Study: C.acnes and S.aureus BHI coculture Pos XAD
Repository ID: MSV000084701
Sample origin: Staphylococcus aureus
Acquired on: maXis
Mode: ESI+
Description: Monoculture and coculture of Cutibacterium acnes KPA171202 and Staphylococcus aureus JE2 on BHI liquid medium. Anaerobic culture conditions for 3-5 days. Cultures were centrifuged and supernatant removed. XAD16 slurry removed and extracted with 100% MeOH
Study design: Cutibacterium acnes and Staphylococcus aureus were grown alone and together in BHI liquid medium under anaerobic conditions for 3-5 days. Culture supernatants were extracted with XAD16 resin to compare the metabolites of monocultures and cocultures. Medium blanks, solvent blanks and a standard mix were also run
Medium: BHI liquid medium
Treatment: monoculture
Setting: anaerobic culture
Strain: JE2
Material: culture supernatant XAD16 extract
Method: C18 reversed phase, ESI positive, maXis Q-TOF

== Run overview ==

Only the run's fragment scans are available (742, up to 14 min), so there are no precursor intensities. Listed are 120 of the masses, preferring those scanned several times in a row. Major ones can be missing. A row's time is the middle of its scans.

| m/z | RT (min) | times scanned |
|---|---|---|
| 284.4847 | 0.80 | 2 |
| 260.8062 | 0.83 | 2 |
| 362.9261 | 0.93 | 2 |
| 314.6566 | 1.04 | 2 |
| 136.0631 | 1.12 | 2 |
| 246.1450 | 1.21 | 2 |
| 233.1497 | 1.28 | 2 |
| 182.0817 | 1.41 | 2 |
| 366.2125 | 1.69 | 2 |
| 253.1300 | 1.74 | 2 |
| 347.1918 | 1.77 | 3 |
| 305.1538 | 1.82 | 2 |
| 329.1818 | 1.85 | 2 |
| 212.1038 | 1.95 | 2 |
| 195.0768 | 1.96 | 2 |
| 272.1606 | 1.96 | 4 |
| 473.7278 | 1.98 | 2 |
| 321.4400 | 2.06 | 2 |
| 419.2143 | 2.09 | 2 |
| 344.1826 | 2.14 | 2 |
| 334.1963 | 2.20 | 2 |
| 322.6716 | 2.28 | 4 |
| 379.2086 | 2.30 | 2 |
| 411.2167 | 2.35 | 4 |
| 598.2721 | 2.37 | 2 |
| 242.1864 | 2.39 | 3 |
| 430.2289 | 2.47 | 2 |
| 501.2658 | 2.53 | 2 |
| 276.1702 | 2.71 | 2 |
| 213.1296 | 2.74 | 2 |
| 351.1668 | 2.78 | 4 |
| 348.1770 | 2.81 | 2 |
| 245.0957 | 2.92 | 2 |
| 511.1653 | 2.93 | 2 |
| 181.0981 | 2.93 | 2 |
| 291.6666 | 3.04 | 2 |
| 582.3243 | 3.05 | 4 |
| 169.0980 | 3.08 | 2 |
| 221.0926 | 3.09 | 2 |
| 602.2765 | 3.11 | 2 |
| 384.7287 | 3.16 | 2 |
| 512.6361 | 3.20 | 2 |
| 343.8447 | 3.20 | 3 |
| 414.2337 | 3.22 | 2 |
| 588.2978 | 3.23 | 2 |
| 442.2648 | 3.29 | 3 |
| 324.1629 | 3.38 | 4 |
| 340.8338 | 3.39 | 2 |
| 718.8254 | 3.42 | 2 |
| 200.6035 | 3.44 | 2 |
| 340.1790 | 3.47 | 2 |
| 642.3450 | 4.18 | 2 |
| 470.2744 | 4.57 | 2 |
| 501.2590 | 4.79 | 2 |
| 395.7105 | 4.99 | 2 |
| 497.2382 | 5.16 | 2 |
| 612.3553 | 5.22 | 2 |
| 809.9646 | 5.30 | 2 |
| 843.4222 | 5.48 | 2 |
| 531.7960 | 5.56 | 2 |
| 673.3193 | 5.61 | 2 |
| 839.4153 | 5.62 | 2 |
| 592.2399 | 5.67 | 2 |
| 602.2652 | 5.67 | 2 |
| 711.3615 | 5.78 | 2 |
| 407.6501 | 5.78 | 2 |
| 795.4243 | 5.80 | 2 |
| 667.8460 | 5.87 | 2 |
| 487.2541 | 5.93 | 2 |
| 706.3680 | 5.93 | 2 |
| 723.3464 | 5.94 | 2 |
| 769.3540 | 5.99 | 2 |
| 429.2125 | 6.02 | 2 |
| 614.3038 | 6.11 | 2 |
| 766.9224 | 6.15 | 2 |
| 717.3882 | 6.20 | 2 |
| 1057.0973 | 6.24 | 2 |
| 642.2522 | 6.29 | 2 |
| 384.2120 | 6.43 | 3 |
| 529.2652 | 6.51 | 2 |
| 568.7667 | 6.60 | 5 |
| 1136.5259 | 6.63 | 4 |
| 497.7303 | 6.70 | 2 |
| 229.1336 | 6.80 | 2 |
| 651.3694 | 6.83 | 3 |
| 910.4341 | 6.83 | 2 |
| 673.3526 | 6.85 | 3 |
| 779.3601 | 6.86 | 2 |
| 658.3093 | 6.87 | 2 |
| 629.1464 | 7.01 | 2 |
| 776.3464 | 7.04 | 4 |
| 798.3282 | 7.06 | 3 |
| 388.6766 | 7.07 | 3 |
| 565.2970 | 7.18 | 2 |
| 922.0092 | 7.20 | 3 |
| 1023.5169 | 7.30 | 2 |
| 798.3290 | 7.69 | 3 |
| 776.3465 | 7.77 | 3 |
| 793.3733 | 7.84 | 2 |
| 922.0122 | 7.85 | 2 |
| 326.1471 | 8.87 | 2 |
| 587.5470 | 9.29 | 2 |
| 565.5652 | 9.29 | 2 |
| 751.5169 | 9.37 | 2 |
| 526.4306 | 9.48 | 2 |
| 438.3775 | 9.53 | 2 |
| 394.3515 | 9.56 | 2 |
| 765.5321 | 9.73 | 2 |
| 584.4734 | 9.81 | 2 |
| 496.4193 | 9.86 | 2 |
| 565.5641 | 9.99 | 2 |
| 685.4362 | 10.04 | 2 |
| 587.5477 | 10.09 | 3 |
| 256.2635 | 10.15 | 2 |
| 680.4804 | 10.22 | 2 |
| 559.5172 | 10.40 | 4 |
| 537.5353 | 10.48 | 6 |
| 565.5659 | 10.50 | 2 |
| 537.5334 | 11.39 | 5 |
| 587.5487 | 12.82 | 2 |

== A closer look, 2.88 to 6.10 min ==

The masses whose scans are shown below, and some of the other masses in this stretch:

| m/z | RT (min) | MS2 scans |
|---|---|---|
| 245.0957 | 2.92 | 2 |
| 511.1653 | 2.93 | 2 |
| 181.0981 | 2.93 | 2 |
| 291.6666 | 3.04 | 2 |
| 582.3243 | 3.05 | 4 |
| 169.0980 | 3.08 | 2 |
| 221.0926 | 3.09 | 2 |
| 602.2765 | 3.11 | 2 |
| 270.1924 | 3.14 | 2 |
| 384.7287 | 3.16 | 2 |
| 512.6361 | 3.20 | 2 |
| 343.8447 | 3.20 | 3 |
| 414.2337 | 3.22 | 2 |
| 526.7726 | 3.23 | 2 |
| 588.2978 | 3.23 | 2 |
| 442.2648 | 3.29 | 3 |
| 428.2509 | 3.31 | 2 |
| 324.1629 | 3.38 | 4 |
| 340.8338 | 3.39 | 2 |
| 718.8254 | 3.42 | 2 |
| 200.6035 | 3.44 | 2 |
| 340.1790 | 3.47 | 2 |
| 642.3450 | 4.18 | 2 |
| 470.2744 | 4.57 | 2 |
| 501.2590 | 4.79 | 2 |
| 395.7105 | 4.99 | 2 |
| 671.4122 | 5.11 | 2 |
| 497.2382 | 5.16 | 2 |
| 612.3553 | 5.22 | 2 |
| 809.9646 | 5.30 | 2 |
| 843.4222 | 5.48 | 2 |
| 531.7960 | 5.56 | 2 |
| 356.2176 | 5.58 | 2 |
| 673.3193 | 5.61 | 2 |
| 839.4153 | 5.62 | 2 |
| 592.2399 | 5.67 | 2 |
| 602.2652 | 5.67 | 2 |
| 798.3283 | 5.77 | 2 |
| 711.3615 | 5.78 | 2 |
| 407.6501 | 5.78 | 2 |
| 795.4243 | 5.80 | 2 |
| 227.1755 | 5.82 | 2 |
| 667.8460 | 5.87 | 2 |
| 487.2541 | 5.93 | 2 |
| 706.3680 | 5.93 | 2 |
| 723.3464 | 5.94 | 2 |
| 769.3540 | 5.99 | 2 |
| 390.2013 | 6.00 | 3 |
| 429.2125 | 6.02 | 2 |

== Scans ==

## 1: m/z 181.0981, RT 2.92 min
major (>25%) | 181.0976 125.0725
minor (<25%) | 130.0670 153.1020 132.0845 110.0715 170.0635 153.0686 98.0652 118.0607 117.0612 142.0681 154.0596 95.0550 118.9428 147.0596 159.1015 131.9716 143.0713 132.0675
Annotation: Ion formula probably C7H18O3P+. A better scan would help confirm this.

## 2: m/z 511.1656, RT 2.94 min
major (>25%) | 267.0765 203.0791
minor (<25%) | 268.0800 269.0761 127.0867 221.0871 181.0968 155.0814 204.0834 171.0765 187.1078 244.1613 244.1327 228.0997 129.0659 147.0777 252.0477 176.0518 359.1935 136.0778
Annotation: Ion formula probably C20H32N4NaO6S2+. (p = 0.88). Likely class: Carboxylic acids and derivatives.
Fragment ions:
203.0791 C9H12N2NaO2+

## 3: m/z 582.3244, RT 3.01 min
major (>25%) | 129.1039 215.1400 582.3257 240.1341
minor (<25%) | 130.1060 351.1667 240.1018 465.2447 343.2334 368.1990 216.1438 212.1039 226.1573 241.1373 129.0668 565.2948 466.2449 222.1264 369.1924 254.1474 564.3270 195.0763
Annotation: Likely formula C26H43N7O8 ([M+H]+, ion C26H44N7O8+).

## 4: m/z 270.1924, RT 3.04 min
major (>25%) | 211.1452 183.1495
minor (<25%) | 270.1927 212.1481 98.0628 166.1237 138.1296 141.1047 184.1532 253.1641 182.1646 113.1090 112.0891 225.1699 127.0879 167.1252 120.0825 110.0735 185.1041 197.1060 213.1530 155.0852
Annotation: The ion is C12H24N5O2+. A better scan would help confirm this.

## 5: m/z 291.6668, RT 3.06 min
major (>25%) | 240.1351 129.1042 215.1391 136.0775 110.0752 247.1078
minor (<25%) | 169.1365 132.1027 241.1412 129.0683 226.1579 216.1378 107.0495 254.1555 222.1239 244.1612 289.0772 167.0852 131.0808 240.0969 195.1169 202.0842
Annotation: No confident match or formula.

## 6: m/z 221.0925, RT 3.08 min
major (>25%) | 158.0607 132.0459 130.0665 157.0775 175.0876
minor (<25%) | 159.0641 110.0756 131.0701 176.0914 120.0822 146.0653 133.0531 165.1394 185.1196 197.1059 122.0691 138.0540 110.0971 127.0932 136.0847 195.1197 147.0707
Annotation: The ion is C11H13N2O3+. A better scan would help confirm this.

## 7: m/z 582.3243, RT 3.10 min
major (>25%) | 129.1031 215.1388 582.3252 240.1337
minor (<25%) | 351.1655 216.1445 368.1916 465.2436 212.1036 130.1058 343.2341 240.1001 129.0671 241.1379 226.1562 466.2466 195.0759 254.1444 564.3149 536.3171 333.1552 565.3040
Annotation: Likely formula C26H43N7O8 ([M+H]+, ion C26H44N7O8+). (p = 0.96).
Fragment ions:
582.3252 precursor
465.2436 C21H33N6O6+
368.1916 C16H26N5O5+
351.1655 C16H23N4O5+
240.1337 C11H18N3O3+
240.1001 C15H14NO2+
215.1388 C10H19N2O3+

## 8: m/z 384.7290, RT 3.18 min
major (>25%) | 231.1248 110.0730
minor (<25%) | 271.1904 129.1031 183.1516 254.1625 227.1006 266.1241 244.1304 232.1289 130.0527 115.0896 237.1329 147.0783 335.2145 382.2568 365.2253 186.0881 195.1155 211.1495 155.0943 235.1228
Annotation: Unknown.

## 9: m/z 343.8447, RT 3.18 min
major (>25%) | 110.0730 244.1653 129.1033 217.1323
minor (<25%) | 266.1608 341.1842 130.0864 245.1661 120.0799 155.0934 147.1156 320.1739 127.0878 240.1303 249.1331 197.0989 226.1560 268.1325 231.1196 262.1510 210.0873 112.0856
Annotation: Small ions: 130.0864 C6H12NO2+, 120.0799 C8H10N+.

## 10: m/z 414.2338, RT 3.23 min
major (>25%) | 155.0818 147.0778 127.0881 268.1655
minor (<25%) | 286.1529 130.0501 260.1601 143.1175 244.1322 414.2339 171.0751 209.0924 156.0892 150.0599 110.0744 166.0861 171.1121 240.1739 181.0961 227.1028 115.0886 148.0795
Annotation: Tentatively CC(C)CC(NC(=O)CNC(=O)C1CCCN1)C(=O)NC(CCC(N)=O)C(=O)O or a related isomer (C18H31N5O6, [M+H]+). (p = 0.51).
Chance of each structure for C18H31N5O6 [M+H]+:
CC(C)CC(NC(=O)CNC(=O)C1CCCN1)C(=O)NC(CCC(N)=O)C(=O)O: 0.19
CCC(C)C(NC(=O)CNC(=O)C1CCCN1)C(=O)NC(CCC(N)=O)C(=O)O (in silico): 0.05
none of these: 0.76
Fragment ions:
414.2339 precursor
286.1529 C16H20N3O2+
268.1655 C13H22N3O3+
260.1601 C11H22N3O4+
244.1322 C15H18NO2+
227.1028 C10H15N2O4+
209.0924 C10H13N2O3+
181.0961 C9H13N2O2+
171.1121 C8H15N2O2+
171.0751 C7H11N2O3+
166.0861 C9H12NO2+
155.0818 C7H11N2O2+
147.0778 C8H9N3+•
143.1175 C7H15N2O+
130.0501 C5H8NO3+

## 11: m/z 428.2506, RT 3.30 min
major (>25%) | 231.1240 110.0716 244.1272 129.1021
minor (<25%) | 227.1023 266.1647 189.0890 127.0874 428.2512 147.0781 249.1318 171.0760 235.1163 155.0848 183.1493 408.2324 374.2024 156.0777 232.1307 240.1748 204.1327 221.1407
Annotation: Ion formula probably C19H34N5O6+. The call may need more than this one scan. (p = 0.60).
Fragment ions:
428.2512 precursor
374.2024 C15H28N5O6+ (loss of C4H6)
266.1647 C17H20N3+
249.1318 C11H21O6+
244.1272 C10H18N3O4+
240.1748 C17H22N+
235.1163 C10H19O6+
231.1240 C12H15N4O+
227.1023 C10H15N2O4+
204.1327 C8H18N3O3+
189.0890 C10H11N3O+•
183.1493 C10H19N2O+
171.0760 C7H11N2O3+
155.0848 C12H11+
147.0781 C8H9N3+•
129.1021 C6H13N2O+
110.0716 C5H8N3+

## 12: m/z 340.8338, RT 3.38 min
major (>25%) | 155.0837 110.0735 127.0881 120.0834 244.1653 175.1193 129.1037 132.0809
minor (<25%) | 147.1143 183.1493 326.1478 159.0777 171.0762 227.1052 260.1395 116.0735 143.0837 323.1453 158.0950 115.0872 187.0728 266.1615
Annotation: Small ions: 132.0809 C9H10N+, 115.0872 C5H11N2O+.

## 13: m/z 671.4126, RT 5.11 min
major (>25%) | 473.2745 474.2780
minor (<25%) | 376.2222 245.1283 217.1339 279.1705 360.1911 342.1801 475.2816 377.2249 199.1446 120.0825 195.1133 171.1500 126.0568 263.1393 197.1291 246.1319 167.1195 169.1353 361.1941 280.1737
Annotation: Tentatively CC(C)CC(NC(=O)C(Cc1ccccc1)NC(=O)C1CCCN1C(=O)C1CCCN1C(=O)C(NC(=O)C(N)C(C)C)C(C)C)C(=O)O or a related isomer (C35H54N6O7, [M+H]+). (p = 0.58). Likely class: Polypeptides.
Fragment ions:
473.2745 C25H37N4O5+
376.2222 C20H30N3O4+
360.1911 C19H26N3O4+
342.1801 C19H24N3O3+
279.1705 C15H23N2O3+
245.1283 C14H17N2O2+
217.1339 C13H17N2O+

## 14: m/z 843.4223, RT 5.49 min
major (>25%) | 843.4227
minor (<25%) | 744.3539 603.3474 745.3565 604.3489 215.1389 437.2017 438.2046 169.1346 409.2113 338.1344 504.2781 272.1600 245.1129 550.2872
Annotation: Likely formula C38H60N8O12 ([M+Na]+, ion C38H60N8NaO12+). This ion alone may not settle the call. (p = 0.83)

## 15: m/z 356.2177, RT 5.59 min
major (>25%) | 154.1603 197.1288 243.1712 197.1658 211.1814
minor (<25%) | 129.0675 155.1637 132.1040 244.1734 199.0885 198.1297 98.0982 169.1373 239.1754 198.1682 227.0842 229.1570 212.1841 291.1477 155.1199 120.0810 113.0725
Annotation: Ion formula probably C17H30N3O5+. A better scan would help confirm this.

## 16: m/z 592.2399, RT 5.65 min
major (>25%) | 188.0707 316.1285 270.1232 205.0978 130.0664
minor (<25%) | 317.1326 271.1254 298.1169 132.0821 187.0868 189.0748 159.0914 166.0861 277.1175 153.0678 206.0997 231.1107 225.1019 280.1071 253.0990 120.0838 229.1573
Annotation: Ion formula probably C30H34N5O8+. (p = 0.57).
Chance of each structure:
O=C(O)CCC(NC(=O)C(Cc1c[nH]c2ccccc12)NC(=O)C1CCC(=O)N1)C(=O)NC(Cc1ccccc1)C(=O)O as [M+H]+ (in silico): 0.06
NC(CCC(=O)O)C(=O)NC(Cc1c[nH]c2ccccc12)C(=O)NC(CCC(=O)O)C(=O)NC(Cc1ccccc1)C(=O)O as [M+H-H2O]+ (in silico): 0.04
none of these: 0.90
Fragment ions:
316.1285 C16H18N3O4+
298.1169 C16H16N3O3+
280.1071 C16H14N3O2+
277.1175 C14H17N2O4+
270.1232 C15H16N3O2+
253.0990 C20H13+
229.1573 C16H21O+
225.1019 C14H13N2O+
205.0978 C11H13N2O2+
188.0707 C11H10NO2+
187.0868 C11H11N2O+
166.0861 C9H12NO2+
159.0914 C10H11N2+

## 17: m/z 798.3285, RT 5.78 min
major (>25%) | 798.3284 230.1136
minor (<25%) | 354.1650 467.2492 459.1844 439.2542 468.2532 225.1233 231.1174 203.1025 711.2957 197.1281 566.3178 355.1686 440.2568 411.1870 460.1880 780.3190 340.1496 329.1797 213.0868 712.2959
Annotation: Ion formula probably C35H49N7NaO13+. This ion alone may not settle the call. (p = 0.59).
Fragment ions:
798.3284 precursor
780.3190 C35H47N7NaO12+ (loss of H2O)
712.2959 C33H42N7O11+
197.1281 C10H17N2O2+

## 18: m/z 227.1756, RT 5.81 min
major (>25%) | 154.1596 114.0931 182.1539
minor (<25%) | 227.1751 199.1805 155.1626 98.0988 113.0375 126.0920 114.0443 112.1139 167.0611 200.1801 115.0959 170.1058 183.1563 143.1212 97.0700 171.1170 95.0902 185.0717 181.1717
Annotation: Mass differences fit CO to 199.1805, CH3NO to 182.1539. Small ions: 126.0920 C7H12NO+.

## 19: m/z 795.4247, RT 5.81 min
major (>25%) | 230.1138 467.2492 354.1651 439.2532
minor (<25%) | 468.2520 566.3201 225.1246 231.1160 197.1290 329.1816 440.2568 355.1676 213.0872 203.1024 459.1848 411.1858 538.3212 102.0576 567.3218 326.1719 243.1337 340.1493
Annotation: Likely formula C36H58N8O12 ([M+H]+, ion C36H59N8O12+). (p = 0.79).
Chance of each structure for C36H58N8O12 [M+H]+:
CCC(C)C(NC(=O)C(CCC(=O)O)NC(=O)C(CC(C)C)NC(=O)C1CCC(=O)N1)C(=O)NC(C(=O)N1CCCC1C(=O)NC(CC(N)=O)C(=O)O)C(C)C (in silico): 0.08
CCC(C)C(NC(=O)C1CCC(=O)N1)C(=O)NC(CCC(=O)O)C(=O)NC(C(=O)NC(C(=O)N1CCCC1C(=O)NC(CC(N)=O)C(=O)O)C(C)C)C(C)CC (in silico): 0.03
none of these: 0.89
Fragment ions:
197.1290 C10H17N2O2+

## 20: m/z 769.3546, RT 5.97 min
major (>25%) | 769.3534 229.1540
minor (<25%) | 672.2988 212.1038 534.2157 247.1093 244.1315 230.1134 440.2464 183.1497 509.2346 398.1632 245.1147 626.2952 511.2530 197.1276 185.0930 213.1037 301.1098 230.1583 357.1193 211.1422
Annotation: Likely formula C39H50N6O9 ([M+Na]+, ion C39H50N6NaO9+). This ion alone may not settle the call. (p = 0.76).
Fragment ions:
769.3534 precursor
247.1093 C16H16NaO+
229.1540 C11H21N2O3+
212.1038 C12H15NNaO+
197.1276 C10H17N2O2+
185.0930 C11H14NaO+
183.1497 C10H19N2O+

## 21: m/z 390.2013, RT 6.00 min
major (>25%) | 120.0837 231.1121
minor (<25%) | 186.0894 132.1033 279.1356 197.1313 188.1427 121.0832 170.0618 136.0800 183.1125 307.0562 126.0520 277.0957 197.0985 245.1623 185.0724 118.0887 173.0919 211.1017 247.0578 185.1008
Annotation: Ion formula probably C20H28N3O5+.

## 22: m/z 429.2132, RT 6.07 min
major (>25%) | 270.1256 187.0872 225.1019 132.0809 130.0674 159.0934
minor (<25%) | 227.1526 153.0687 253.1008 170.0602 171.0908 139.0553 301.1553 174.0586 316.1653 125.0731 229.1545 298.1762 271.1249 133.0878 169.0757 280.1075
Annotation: Likely formula C22H28N4O5 ([M+H]+, ion C22H29N4O5+). (p = 0.79).
Chance of each structure for C22H28N4O5 [M+H]+:
CC(C)CC(NC(=O)C(Cc1c[nH]c2ccccc12)NC(=O)C1CCC(=O)N1)C(=O)O (in silico): 0.08
CCC(C)C(NC(=O)C(Cc1c[nH]c2ccccc12)NC(=O)C1CCC(=O)N1)C(=O)O (in silico): 0.04
none of these: 0.88
Fragment ions:
316.1653 C17H22N3O3+
301.1553 C17H21N2O3+
298.1762 C14H24N3O4+
280.1075 C16H14N3O2+
270.1256 C20H16N+
253.1008 C20H13+
229.1545 C11H21N2O3+
227.1526 C15H19N2+
225.1019 C14H13N2O+
171.0908 C11H11N2+
170.0602 C11H8NO+
169.0757 C11H9N2+
153.0687 C12H9+
132.0809 C9H10N+

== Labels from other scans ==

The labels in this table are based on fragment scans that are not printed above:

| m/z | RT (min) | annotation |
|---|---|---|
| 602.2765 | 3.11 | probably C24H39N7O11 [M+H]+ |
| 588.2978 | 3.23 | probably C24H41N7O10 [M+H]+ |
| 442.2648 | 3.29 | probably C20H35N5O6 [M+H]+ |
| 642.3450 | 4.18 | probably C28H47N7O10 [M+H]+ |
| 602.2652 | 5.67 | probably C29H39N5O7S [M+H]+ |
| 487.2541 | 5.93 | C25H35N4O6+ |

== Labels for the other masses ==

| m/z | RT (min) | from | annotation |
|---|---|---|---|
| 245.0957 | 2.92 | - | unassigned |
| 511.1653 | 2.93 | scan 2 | tentatively C20H32N4NaO6S2+ |
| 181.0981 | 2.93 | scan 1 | tentatively C7H18O3P+ |
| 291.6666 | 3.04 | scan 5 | unassigned |
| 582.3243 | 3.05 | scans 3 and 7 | probably C26H43N7O8 [M+H]+ |
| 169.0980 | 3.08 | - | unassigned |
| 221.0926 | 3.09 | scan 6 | probably C11H13N2O3+ |
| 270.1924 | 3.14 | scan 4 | probably C12H24N5O2+ |
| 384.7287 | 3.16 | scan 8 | unassigned |
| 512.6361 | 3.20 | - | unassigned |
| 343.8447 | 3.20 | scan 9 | unassigned |
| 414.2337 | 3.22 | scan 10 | tentatively CC(C)CC(NC(=O)CNC(=O)C1CCCN1)C(=O)NC(CCC(N)=O)C(=O)O or an isomer, C18H31N5O6 [M+H]+ |
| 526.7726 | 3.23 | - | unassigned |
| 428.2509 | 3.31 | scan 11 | tentatively C19H34N5O6+ |
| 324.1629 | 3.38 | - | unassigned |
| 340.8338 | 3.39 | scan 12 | unassigned |
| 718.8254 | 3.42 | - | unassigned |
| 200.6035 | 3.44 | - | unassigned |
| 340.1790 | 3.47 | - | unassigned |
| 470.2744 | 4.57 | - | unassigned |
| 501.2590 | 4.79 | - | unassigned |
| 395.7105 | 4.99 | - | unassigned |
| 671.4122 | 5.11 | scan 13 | tentatively CC(C)CC(NC(=O)C(Cc1ccccc1)NC(=O)C1CCCN1C(=O)C1CCCN1C(=O)C(NC(=O)C(N)C(C)C)C(C)C)C(=O)O or an isomer, C35H54N6O7 [M+H]+ |
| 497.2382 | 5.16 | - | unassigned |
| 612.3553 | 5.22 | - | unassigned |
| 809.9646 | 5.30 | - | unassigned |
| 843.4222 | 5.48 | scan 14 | probably C38H60N8O12 [M+Na]+ |
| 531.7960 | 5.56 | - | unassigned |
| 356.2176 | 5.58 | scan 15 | tentatively C17H30N3O5+ |
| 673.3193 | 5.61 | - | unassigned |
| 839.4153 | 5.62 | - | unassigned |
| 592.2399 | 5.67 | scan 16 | tentatively C30H34N5O8+ |
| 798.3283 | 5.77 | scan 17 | tentatively C35H49N7NaO13+ |
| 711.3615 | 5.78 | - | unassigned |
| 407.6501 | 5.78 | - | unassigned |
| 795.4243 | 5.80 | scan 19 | probably C36H58N8O12 [M+H]+ |
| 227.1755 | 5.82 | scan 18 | unassigned |
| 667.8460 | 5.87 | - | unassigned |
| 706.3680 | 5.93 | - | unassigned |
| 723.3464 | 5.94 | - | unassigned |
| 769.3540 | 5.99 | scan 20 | probably C39H50N6O9 [M+Na]+ |
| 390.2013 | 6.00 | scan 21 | tentatively C20H28N3O5+ |
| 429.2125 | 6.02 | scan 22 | probably C22H28N4O5 [M+H]+ |